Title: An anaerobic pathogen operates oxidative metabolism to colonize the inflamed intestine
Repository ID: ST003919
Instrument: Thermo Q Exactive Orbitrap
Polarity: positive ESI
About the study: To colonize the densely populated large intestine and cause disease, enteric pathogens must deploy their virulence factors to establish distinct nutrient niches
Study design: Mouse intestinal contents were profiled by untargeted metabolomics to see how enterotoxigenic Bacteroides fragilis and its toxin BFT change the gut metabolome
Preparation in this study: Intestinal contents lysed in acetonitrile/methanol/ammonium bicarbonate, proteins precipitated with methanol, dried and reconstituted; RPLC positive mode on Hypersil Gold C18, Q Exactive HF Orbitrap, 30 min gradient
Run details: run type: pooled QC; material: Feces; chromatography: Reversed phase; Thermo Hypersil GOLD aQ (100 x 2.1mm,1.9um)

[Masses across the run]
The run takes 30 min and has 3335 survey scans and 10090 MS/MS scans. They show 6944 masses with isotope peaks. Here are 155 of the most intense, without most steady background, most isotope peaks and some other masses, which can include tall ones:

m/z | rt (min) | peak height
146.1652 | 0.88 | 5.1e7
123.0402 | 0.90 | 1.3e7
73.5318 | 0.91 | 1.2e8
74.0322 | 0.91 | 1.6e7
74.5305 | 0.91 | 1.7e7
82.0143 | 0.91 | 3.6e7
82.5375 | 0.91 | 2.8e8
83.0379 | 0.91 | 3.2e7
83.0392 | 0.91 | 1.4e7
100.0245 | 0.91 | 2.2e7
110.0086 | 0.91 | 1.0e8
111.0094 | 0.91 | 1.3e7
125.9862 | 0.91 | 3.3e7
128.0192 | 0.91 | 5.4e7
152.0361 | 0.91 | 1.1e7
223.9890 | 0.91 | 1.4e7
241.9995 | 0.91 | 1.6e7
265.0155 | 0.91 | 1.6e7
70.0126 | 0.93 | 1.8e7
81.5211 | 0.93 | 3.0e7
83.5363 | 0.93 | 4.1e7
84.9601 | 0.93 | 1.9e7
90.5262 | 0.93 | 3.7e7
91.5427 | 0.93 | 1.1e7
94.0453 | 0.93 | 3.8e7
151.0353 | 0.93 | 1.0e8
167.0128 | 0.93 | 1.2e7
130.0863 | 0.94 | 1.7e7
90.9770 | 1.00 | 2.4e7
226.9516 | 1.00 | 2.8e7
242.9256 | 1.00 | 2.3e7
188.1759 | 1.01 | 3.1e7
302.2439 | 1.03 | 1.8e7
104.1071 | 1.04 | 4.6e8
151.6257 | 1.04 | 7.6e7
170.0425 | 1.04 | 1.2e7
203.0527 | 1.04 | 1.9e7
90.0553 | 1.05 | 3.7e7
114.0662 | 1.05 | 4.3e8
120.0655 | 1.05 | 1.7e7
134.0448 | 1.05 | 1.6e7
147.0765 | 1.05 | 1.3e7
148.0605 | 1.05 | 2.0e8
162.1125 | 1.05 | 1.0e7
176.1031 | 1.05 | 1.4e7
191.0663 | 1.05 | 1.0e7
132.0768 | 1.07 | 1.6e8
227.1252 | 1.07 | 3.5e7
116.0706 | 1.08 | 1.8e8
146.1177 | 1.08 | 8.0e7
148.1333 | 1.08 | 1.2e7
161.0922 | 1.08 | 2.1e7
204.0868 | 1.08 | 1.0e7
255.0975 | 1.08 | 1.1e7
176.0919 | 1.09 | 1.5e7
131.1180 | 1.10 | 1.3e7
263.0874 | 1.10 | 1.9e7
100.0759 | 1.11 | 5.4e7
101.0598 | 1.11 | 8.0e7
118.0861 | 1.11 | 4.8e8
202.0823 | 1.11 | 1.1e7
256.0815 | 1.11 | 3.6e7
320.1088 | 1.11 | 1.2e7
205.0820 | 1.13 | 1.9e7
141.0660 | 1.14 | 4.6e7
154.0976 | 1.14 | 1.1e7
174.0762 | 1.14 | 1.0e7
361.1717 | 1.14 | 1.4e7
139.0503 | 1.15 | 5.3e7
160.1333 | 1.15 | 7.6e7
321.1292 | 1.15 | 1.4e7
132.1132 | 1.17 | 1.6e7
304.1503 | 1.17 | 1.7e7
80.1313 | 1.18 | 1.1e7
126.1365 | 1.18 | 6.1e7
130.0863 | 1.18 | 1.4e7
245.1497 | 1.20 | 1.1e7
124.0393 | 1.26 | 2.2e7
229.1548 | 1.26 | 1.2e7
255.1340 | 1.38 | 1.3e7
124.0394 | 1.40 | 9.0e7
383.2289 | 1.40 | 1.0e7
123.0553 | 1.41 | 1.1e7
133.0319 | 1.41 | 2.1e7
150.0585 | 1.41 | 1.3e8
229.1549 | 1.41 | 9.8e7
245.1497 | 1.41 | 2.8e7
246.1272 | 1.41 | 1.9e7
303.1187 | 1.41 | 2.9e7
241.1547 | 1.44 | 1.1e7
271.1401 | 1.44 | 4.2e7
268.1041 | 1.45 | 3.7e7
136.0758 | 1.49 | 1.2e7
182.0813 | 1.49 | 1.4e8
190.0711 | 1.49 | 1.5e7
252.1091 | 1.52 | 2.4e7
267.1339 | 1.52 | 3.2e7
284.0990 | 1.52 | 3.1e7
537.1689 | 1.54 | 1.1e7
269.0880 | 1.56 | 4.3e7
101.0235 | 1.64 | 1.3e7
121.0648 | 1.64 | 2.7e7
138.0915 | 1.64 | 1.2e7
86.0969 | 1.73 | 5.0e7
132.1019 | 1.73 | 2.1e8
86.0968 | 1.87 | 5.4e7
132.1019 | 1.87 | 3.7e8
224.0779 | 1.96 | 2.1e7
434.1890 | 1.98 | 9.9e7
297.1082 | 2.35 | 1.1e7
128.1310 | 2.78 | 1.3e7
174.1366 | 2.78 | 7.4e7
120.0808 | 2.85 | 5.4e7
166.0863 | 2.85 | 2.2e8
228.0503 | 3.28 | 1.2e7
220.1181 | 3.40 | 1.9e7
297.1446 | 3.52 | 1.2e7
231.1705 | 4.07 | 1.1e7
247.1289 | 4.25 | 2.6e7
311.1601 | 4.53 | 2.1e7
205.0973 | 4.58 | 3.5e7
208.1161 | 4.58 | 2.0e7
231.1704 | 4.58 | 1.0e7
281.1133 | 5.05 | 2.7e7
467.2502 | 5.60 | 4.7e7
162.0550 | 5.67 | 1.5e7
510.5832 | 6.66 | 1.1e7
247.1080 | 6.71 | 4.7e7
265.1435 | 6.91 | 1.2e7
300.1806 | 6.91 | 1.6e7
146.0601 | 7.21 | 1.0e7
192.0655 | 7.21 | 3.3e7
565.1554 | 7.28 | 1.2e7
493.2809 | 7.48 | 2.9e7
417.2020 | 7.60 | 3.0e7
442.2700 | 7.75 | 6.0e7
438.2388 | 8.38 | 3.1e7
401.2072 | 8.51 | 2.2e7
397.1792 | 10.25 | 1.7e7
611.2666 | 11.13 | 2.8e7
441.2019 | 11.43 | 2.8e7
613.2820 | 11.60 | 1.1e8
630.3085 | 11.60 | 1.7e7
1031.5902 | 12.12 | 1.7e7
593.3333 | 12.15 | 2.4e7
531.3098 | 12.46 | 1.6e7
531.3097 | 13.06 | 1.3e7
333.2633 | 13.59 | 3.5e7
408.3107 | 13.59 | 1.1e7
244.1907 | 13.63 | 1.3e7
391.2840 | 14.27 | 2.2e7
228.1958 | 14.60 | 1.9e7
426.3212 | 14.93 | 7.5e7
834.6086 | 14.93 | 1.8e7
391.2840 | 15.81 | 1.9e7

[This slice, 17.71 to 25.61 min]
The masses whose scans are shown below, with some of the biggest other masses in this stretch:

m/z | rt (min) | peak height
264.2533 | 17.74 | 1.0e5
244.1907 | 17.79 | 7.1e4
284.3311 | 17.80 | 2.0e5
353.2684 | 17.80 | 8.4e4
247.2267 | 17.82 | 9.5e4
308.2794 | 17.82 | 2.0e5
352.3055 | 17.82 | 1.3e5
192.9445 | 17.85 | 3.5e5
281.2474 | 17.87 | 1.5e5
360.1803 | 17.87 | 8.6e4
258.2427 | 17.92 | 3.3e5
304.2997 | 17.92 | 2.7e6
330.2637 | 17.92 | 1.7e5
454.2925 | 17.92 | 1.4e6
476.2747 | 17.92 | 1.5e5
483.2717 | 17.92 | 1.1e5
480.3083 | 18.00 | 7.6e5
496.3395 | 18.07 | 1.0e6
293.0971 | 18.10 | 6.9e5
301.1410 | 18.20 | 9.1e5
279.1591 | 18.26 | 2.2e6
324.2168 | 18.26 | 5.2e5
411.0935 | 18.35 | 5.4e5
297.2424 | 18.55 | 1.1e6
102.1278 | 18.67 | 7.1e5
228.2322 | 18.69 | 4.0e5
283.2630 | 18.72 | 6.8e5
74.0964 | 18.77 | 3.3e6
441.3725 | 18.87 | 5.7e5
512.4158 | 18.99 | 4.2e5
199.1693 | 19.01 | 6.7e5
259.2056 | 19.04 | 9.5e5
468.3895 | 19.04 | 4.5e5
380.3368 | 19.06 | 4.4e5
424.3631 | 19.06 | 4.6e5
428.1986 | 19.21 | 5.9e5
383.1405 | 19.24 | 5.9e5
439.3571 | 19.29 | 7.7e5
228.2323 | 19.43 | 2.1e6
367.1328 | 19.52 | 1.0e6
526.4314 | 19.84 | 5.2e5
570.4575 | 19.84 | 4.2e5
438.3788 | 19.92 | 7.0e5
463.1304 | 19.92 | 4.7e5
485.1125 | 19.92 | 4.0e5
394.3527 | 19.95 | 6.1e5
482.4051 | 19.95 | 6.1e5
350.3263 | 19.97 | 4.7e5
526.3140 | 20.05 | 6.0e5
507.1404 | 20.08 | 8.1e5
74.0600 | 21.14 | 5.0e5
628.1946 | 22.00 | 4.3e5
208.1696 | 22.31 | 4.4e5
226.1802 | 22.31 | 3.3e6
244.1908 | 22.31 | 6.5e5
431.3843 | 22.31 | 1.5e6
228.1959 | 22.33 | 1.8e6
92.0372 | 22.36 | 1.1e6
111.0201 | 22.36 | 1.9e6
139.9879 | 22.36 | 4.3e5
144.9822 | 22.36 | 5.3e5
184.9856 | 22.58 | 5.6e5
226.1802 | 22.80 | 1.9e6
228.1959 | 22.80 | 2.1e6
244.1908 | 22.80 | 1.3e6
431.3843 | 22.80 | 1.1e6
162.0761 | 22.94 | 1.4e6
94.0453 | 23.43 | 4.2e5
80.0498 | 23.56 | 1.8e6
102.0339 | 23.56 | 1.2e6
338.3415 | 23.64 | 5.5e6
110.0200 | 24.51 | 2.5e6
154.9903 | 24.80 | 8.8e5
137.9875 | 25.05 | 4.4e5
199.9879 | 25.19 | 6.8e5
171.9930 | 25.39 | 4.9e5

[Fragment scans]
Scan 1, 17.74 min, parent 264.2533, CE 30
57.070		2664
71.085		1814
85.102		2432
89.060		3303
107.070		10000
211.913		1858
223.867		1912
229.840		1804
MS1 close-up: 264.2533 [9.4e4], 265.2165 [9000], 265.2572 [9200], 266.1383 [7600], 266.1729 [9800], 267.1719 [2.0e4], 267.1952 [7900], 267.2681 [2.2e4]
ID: C14H34NO3+; most likely C14H30O3 as [M+NH4]+. No structure assigned. Class: Organooxygen compounds.
Annotated peaks: 57.070: C4H9+ | 71.085: C5H11+ | 85.102: C6H13+ | 107.070: C4H11O3+
Structure candidates for C14H30O3 [M+NH4]+, most likely first: 2-(2-decoxyethoxy)ethanol, CCCCCCCCCCOCCOCCO, p=0.13 | 2-[2-(7-methylnonoxy)ethoxy]ethanol, CCC(C)CCCCCCOCCOCCO, p=0.10 | 2-[2-(8-methylnonoxy)ethoxy]ethanol, CC(C)CCCCCCCOCCOCCO, p=0.05 | 2-[2-(3-methylnonoxy)ethoxy]ethanol, CCCCCCC(C)CCOCCOCCO, p=0.03 | CC(C)CCCC(C)CCOCCOCCO (in silico), p=0.03 | something else, p=0.66

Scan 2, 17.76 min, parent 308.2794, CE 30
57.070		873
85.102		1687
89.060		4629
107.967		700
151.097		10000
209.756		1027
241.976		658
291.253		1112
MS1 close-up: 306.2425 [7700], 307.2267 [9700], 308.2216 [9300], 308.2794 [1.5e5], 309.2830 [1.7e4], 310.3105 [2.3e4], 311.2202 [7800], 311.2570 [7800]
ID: [M+NH4]+ of C16H34O4; a weak lead is 2-[2-(2-decoxyethoxy)ethoxy]ethanol, CCCCCCCCCCOCCOCCOCCO or something close to it. Class: Organooxygen compounds.
Annotated peaks: 57.070: C4H9+ | 85.102: C6H13+ | 151.097: C6H15O4+ | 291.253: C16H35O4+ loss of NH3

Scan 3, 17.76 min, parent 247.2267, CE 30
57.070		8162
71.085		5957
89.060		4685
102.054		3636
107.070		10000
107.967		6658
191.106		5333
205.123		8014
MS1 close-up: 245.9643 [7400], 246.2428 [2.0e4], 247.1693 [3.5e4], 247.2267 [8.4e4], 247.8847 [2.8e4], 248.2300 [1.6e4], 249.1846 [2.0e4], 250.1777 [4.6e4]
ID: Ion formula C14H31O3+; adduct and structure open. This ion alone may not settle the call.
Annotated peaks: 57.070: C4H9+ | 71.085: C5H11+ | 107.070: C4H11O3+

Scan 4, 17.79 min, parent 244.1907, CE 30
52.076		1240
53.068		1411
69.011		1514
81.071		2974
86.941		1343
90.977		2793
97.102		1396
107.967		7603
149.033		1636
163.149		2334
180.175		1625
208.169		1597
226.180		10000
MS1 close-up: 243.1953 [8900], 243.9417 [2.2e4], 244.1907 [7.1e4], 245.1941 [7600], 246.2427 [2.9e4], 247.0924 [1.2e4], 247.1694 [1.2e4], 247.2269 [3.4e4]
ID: C13H26NO3+; most likely C13H25NO3 as [M+H]+. No structure assigned.
Annotated peaks: 81.071: C6H9+ | 97.102: C7H13+ | 163.149: C12H19+ | 180.175: C12H22N+ loss of CH2O2 + H2O | 208.169: C13H22NO+ loss of 2 H2O | 226.180: C13H24NO2+ loss of H2O
Structure candidates for C13H25NO3 [M+H]+, most likely first: N-Undecanoylglycine, CCCCCCCCCCC(=O)NCC(=O)O, p=0.04 | 12-formamidododecanoic acid, O=CNCCCCCCCCCCCC(=O)O, p=0.04 | 13-amino-13-oxotridecanoic acid, NC(=O)CCCCCCCCCCCC(=O)O (in silico), p=0.04 | something else, p=0.88

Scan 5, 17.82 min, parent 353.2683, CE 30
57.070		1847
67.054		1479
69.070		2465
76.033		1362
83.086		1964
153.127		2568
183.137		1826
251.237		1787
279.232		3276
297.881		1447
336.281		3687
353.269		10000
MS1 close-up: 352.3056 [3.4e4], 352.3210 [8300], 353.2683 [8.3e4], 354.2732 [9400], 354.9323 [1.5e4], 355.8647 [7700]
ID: Best ion formula, uncertain: C21H37O4+. A better scan would help confirm this.
Annotated peaks: 57.070: C4H9+ | 67.054: C5H7+ | 69.070: C5H9+ | 83.086: C6H11+ | 153.127: C10H17O+ | 183.137: C11H19O2+ | 251.237: C17H31O+ | 279.232: C18H31O2+ loss of C3H6O2 | 353.269: C21H37O4+ precursor

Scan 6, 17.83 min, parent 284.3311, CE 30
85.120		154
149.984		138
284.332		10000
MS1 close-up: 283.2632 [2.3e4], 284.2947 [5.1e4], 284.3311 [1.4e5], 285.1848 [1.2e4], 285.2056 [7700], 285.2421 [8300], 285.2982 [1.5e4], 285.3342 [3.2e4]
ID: Ion formula C19H42N+; adduct and structure open. A better scan would help confirm this.

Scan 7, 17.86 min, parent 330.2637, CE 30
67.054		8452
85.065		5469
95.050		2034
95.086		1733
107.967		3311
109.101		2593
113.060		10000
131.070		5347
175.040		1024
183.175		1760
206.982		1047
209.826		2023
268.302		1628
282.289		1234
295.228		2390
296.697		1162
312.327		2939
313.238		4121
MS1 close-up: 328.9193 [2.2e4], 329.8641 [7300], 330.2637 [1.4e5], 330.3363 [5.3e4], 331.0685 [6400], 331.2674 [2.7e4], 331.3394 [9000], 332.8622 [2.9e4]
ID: C18H36NO4+; most likely C18H32O4 as [M+NH4]+. No structure assigned.
Annotated peaks: 67.054: C5H7+ | 85.065: C5H9O+ | 95.050: C6H7O+ | 95.086: C7H11+ | 109.101: C8H13+ | 113.060: C6H9O2+ | 131.070: C6H11O3+ | 183.175: C12H23O+ | 295.228: C18H31O3+ loss of H2O + NH3 | 313.238: C18H33O4+ loss of NH3

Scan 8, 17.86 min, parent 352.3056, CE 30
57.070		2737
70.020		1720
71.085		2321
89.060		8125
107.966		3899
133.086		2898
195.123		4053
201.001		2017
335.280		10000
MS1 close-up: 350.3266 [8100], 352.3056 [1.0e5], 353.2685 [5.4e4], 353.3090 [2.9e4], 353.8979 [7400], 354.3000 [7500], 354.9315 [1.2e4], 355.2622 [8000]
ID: [M+NH4]+ of C18H38O5; a weak lead is 2-[2-[2-(2-decoxyethoxy)ethoxy]ethoxy]ethanol, CCCCCCCCCCOCCOCCOCCOCCO or something close to it. Class: Organooxygen compounds.
Annotated peaks: 57.070: C4H9+ | 71.085: C5H11+ | 195.123: C8H19O5+ | 335.280: C18H39O5+ loss of NH3

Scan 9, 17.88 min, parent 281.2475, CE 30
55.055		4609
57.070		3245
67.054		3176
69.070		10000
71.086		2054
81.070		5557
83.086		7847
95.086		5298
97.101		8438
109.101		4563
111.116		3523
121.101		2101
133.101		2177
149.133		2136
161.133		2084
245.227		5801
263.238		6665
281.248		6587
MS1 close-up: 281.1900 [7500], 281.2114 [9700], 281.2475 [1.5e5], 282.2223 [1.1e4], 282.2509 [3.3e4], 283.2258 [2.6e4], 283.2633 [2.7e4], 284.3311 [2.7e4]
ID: Ion formula C18H33O2+; adduct and structure open. Class: Fatty Acyls.
Annotated peaks: 55.055: C4H7+ | 57.070: C4H9+ | 67.054: C5H7+ | 69.070: C5H9+ | 71.086: C5H11+ | 81.070: C6H9+ | 83.086: C6H11+ | 95.086: C7H11+ | 97.101: C7H13+ | 109.101: C8H13+ | 111.116: C8H15+ | 121.101: C9H13+ | 133.101: C10H13+ | 149.133: C11H17+ | 245.227: C18H29+ loss of 2 H2O | 263.238: C18H31O+ loss of H2O | 281.248: C18H33O2+ precursor

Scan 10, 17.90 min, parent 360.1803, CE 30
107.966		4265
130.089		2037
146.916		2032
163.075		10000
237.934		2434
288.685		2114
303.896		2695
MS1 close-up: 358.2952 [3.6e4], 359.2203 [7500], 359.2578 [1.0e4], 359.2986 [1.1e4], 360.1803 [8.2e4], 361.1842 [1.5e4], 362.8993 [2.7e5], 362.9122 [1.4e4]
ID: Best ion formula, uncertain: C20H26NO5+. Much of the strong signal is not assigned to this ion.

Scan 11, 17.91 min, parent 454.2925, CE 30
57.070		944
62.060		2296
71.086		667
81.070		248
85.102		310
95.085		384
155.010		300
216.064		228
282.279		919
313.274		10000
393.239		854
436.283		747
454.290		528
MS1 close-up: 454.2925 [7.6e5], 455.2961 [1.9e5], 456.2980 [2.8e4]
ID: Fragments are those of a lysophosphatidylethanolamine. Mass fits LPE 16:0, C21H44NO7P, as [M+H]+.
Annotated peaks: 57.070: C4H9+ | 62.060: C2H8NO+ | 71.086: C5H11+ | 282.279: C18H36NO+ | 313.274: C19H37O3+ | 436.283: C21H43NO6P+ loss of H2O | 454.290: C21H45NO7P+ precursor

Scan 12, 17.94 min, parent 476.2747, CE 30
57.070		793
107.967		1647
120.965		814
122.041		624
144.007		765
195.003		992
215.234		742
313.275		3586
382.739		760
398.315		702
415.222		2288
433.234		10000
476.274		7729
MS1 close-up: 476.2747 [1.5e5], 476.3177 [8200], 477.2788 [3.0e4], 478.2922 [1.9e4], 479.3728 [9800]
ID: Comes out with scan 11, and the two masses fit one molecule, C21H44NO7P, as [M+H]+ there and [M+Na]+ here. C21H44NO7P, [M+Na]+: LPE 16:0 or an isomer (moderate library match). Compound class: lysophosphatidylethanolamine.
Annotated peaks: 195.003: C3H9NaO6P+ | 313.275: C19H37O3+ | 415.222: C19H37NaO6P+ loss of C2H7NO | 433.234: C19H39NaO7P+ loss of C2H5N | 476.274: C21H44NNaO7P+ precursor

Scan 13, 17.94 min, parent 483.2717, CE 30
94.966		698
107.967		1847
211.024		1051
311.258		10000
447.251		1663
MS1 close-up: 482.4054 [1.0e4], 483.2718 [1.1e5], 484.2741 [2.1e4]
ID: C22H44O9P+; most likely C22H43O9P as [M+H]+. No structure assigned. Class: Glycerophospholipids. A better scan would help confirm this.
Annotated peaks: 211.024: C9H7O6+ | 311.258: C19H35O3+ | 447.251: C22H40O7P+ loss of 2 H2O

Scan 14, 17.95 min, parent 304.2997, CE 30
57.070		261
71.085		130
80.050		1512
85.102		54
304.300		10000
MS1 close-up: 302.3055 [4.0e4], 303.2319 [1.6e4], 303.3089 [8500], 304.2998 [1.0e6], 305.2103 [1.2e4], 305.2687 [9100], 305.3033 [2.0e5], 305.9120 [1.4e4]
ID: Cetylpyridinium, CCCCCCCCCCCCCCCC[n+]1ccccc1 or a close isomer (C21H38N, [M]+). Class: Pyridines and derivatives.
Annotated peaks: 57.070: C4H9+ | 71.085: C5H11+ | 80.050: C5H6N+ | 304.300: C21H38N+ precursor

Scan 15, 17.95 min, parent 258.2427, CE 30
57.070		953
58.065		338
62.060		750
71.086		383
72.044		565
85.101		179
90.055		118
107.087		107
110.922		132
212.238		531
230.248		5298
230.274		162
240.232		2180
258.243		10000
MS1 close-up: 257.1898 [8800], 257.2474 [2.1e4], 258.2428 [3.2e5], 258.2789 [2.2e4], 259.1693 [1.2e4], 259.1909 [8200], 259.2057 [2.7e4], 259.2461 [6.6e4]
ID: C15H32NO2+; most likely C15H31NO2 as [M+H]+. No structure assigned. Class: Carboxylic acids and derivatives.
Annotated peaks: 57.070: C4H9+ | 58.065: C3H8N+ | 62.060: C2H8NO+ | 71.086: C5H11+ | 72.044: C3H6NO+ | 212.238: C14H30N+ loss of CH2O2 | 230.248: C14H32NO+ loss of CO | 240.232: C15H30NO+ loss of H2O | 258.243: C15H32NO2+ precursor
Structure candidates for C15H31NO2 [M+H]+, most likely first: CCCCCCCCCCCCN(C=O)CCO (in silico), p=0.20 | something else, p=0.80

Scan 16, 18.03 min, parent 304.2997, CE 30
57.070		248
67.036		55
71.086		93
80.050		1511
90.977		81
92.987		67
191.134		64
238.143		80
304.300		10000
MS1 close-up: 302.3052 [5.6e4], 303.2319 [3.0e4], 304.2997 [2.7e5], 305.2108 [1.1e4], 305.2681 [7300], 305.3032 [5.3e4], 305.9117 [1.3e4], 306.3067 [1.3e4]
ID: Cetylpyridinium, CCCCCCCCCCCCCCCC[n+]1ccccc1 or a close isomer (C21H38N, [M]+). Class: Pyridines and derivatives.
Annotated peaks: 57.070: C4H9+ | 71.086: C5H11+ | 80.050: C5H6N+ | 304.300: C21H38N+ precursor

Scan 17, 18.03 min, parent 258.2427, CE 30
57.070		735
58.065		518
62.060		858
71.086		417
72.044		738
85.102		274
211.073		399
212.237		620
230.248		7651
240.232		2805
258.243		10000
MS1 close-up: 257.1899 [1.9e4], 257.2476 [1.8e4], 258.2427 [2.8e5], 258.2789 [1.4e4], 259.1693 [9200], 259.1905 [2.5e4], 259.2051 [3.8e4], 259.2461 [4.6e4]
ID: C15H32NO2+; most likely C15H31NO2 as [M+H]+. No structure assigned. Class: Carboxylic acids and derivatives.
Annotated peaks: 57.070: C4H9+ | 58.065: C3H8N+ | 62.060: C2H8NO+ | 71.086: C5H11+ | 72.044: C3H6NO+ | 212.237: C14H30N+ loss of CH2O2 | 230.248: C14H32NO+ loss of CO | 240.232: C15H30NO+ loss of H2O | 258.243: C15H32NO2+ precursor
Structure candidates for C15H31NO2 [M+H]+, most likely first: CCCCCCCCCCCCN(C=O)CCO (in silico), p=0.20 | something else, p=0.80

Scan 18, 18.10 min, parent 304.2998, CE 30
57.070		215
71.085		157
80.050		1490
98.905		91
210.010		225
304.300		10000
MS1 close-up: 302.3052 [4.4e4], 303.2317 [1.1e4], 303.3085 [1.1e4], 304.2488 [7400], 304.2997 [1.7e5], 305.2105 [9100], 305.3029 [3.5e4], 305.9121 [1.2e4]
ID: Cetylpyridinium, CCCCCCCCCCCCCCCC[n+]1ccccc1 or a close isomer (C21H38N, [M]+). Class: Pyridines and derivatives.
Annotated peaks: 57.070: C4H9+ | 71.085: C5H11+ | 80.050: C5H6N+ | 304.300: C21H38N+ precursor

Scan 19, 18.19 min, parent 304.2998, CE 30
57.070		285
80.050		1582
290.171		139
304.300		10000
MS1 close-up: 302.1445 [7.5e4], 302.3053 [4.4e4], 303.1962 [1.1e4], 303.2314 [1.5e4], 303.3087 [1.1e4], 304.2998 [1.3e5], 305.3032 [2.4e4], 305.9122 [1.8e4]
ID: Ion formula C21H38N+; adduct and structure open. Class: Pyridines and derivatives.
Annotated peaks: 57.070: C4H9+ | 80.050: C5H6N+ | 304.300: C21H38N+ precursor

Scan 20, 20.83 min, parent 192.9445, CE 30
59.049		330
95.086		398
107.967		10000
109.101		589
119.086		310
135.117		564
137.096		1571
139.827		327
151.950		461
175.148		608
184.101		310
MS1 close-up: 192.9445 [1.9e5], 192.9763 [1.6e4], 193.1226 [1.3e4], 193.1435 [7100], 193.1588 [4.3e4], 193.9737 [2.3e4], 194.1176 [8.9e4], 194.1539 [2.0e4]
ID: Unknown.

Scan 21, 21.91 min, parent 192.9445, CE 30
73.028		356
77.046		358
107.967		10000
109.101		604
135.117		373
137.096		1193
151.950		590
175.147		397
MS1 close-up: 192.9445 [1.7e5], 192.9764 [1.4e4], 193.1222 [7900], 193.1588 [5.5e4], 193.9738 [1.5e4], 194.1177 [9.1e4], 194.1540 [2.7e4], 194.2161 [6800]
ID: No confident match or formula.

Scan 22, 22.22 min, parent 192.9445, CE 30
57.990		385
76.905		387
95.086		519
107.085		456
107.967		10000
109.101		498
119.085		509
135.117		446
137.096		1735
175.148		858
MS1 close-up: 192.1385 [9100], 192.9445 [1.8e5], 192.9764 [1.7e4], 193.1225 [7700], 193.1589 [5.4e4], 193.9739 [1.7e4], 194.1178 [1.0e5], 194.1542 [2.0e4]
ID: No confident match or formula.

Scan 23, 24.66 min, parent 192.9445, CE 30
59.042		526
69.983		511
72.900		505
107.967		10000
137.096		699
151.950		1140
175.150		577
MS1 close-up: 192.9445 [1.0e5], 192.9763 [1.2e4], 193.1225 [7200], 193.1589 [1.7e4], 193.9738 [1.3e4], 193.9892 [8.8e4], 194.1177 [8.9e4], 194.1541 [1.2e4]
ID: Reads as inorganic or metal-containing ion. A better scan would help confirm this.

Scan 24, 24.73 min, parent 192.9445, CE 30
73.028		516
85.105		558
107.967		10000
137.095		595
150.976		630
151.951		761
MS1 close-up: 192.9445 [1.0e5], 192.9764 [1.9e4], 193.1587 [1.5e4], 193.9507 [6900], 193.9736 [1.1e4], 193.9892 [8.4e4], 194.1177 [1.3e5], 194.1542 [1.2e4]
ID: Reads as inorganic or metal-containing ion. A better scan would help confirm this.

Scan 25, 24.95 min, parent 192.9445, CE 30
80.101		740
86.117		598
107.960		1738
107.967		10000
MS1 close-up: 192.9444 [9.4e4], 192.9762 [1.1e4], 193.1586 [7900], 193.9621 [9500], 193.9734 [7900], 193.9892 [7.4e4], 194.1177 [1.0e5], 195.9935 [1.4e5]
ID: Reads as inorganic or metal-containing ion.

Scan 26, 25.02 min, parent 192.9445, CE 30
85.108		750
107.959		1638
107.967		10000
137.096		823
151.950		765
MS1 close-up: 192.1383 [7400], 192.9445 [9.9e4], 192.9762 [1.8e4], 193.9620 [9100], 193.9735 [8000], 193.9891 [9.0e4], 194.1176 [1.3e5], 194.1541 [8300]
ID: Reads as inorganic or metal-containing ion.

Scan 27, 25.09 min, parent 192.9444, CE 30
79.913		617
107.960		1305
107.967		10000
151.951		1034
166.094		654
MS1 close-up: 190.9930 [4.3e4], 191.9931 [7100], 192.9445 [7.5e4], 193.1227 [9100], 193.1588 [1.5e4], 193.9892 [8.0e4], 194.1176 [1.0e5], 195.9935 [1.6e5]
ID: Reads as inorganic or metal-containing ion.

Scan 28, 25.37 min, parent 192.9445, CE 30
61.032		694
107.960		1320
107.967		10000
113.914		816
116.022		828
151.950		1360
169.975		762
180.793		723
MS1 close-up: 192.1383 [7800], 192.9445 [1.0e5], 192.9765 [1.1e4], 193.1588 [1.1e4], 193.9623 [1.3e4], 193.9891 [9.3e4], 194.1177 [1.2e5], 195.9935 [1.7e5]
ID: Reads as inorganic or metal-containing ion.

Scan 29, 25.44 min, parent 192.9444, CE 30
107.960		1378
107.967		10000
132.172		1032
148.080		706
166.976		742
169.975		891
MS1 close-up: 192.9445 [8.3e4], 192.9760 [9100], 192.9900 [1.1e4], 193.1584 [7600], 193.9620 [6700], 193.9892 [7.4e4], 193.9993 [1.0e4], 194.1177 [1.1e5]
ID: Reads as inorganic or metal-containing ion.

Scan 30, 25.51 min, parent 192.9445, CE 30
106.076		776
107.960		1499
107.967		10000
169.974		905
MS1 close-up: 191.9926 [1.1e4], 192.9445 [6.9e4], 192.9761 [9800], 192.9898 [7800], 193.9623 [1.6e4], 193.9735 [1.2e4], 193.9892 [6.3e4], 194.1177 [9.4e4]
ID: Reads as inorganic or metal-containing ion.

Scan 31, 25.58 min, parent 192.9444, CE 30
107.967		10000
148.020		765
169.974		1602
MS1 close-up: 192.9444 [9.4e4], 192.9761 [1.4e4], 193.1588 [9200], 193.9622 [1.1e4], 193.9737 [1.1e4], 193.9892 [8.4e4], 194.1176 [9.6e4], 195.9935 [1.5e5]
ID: Reads as inorganic or metal-containing ion. A better scan would help confirm this.

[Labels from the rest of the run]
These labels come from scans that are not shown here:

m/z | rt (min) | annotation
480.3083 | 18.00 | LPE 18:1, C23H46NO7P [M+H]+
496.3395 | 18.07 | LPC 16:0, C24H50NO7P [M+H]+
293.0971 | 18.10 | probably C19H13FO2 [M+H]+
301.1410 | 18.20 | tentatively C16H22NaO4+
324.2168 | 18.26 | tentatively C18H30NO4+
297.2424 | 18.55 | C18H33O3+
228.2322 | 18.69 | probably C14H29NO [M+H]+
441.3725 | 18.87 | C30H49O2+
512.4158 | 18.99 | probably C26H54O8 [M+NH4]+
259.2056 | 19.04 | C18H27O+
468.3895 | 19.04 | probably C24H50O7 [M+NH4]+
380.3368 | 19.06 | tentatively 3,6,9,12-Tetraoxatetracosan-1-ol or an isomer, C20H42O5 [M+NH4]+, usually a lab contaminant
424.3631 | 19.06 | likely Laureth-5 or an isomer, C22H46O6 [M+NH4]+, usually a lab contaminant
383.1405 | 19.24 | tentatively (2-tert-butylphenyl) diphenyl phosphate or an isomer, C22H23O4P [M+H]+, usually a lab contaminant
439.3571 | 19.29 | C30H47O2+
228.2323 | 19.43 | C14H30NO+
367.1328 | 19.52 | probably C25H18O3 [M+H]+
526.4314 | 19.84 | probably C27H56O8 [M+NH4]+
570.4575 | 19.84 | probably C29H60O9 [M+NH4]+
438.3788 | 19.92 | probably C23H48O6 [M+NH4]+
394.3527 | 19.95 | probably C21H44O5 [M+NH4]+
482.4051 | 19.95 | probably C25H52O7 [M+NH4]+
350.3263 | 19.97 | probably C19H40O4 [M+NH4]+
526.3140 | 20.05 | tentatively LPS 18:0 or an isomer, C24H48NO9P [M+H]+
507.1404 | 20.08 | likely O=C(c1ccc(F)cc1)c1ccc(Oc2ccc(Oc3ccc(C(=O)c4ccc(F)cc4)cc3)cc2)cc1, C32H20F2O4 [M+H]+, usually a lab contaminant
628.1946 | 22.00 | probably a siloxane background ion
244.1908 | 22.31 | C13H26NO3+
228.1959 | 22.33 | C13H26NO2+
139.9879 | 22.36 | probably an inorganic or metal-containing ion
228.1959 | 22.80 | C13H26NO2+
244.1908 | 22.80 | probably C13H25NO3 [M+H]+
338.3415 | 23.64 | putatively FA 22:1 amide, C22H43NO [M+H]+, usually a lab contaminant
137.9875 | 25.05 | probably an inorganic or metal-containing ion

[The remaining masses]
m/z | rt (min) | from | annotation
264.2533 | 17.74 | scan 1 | probably C14H30O3 [M+NH4]+
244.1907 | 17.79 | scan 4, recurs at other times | probably C13H25NO3 [M+H]+ (perhaps background, or a peak's tail)
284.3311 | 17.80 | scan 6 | probably C19H42N+
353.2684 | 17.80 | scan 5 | tentatively C21H37O4+
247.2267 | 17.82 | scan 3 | probably C14H31O3+
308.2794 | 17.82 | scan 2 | tentatively 2-[2-(2-decoxyethoxy)ethoxy]ethanol or an isomer, C16H34O4 [M+NH4]+, usually a lab contaminant
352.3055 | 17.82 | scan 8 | tentatively 2-[2-[2-(2-decoxyethoxy)ethoxy]ethoxy]ethanol or an isomer, C18H38O5 [M+NH4]+, usually a lab contaminant
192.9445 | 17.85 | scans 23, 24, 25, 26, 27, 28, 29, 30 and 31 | probably an inorganic or metal-containing ion
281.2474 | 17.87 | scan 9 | C18H33O2+
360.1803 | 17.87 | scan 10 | tentatively C20H26NO5+ (the spectrum may be mixed)
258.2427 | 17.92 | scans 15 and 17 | probably C15H31NO2 [M+H]+
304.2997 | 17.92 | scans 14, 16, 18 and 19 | Cetylpyridinium or an isomer, C21H38N [M]+, usually a lab contaminant
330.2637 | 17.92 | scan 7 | probably C18H32O4 [M+NH4]+
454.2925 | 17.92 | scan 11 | LPE 16:0, C21H44NO7P [M+H]+
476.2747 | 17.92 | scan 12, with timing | probably [M+Na]+ of the molecule that gives 454.2925 (LPE 16:0)
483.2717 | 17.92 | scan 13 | probably C22H43O9P [M+H]+
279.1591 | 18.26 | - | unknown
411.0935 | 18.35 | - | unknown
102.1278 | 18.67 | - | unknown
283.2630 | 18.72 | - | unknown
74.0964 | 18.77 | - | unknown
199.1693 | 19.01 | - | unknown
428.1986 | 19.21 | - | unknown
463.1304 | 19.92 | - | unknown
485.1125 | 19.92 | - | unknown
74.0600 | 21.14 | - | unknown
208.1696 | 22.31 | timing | probably [M+H-2H2O]+ of the molecule that gives 244.1908 (C13H25NO3)
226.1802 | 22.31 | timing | probably [M+H-H2O]+ of the molecule that gives 244.1908 (C13H25NO3)
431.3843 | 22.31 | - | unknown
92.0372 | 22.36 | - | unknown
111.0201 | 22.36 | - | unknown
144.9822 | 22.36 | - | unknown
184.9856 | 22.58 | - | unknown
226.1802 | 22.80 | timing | probably [M+H-H2O]+ of the molecule that gives 244.1908 (C13H25NO3)
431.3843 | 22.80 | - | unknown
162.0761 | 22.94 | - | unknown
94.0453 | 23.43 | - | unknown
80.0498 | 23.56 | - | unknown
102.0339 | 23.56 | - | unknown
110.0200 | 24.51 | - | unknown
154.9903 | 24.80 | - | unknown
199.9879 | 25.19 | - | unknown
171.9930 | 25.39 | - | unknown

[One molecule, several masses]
- At 17.92 min, 2 masses probably come from one molecule, LPE 16:0 (C21H44NO7P): 454.2925 [M+H]+ and 476.2747 [M+Na]+.
- At 22.31 min, 3 masses probably come from one molecule, C13H25NO3: 244.1908 [M+H]+, 226.1802 [M+H-H2O]+ and 208.1696 [M+H-2H2O]+.
- At 22.80 min, 2 masses probably come from one molecule, C13H25NO3: 244.1908 [M+H]+ and 226.1802 [M+H-H2O]+.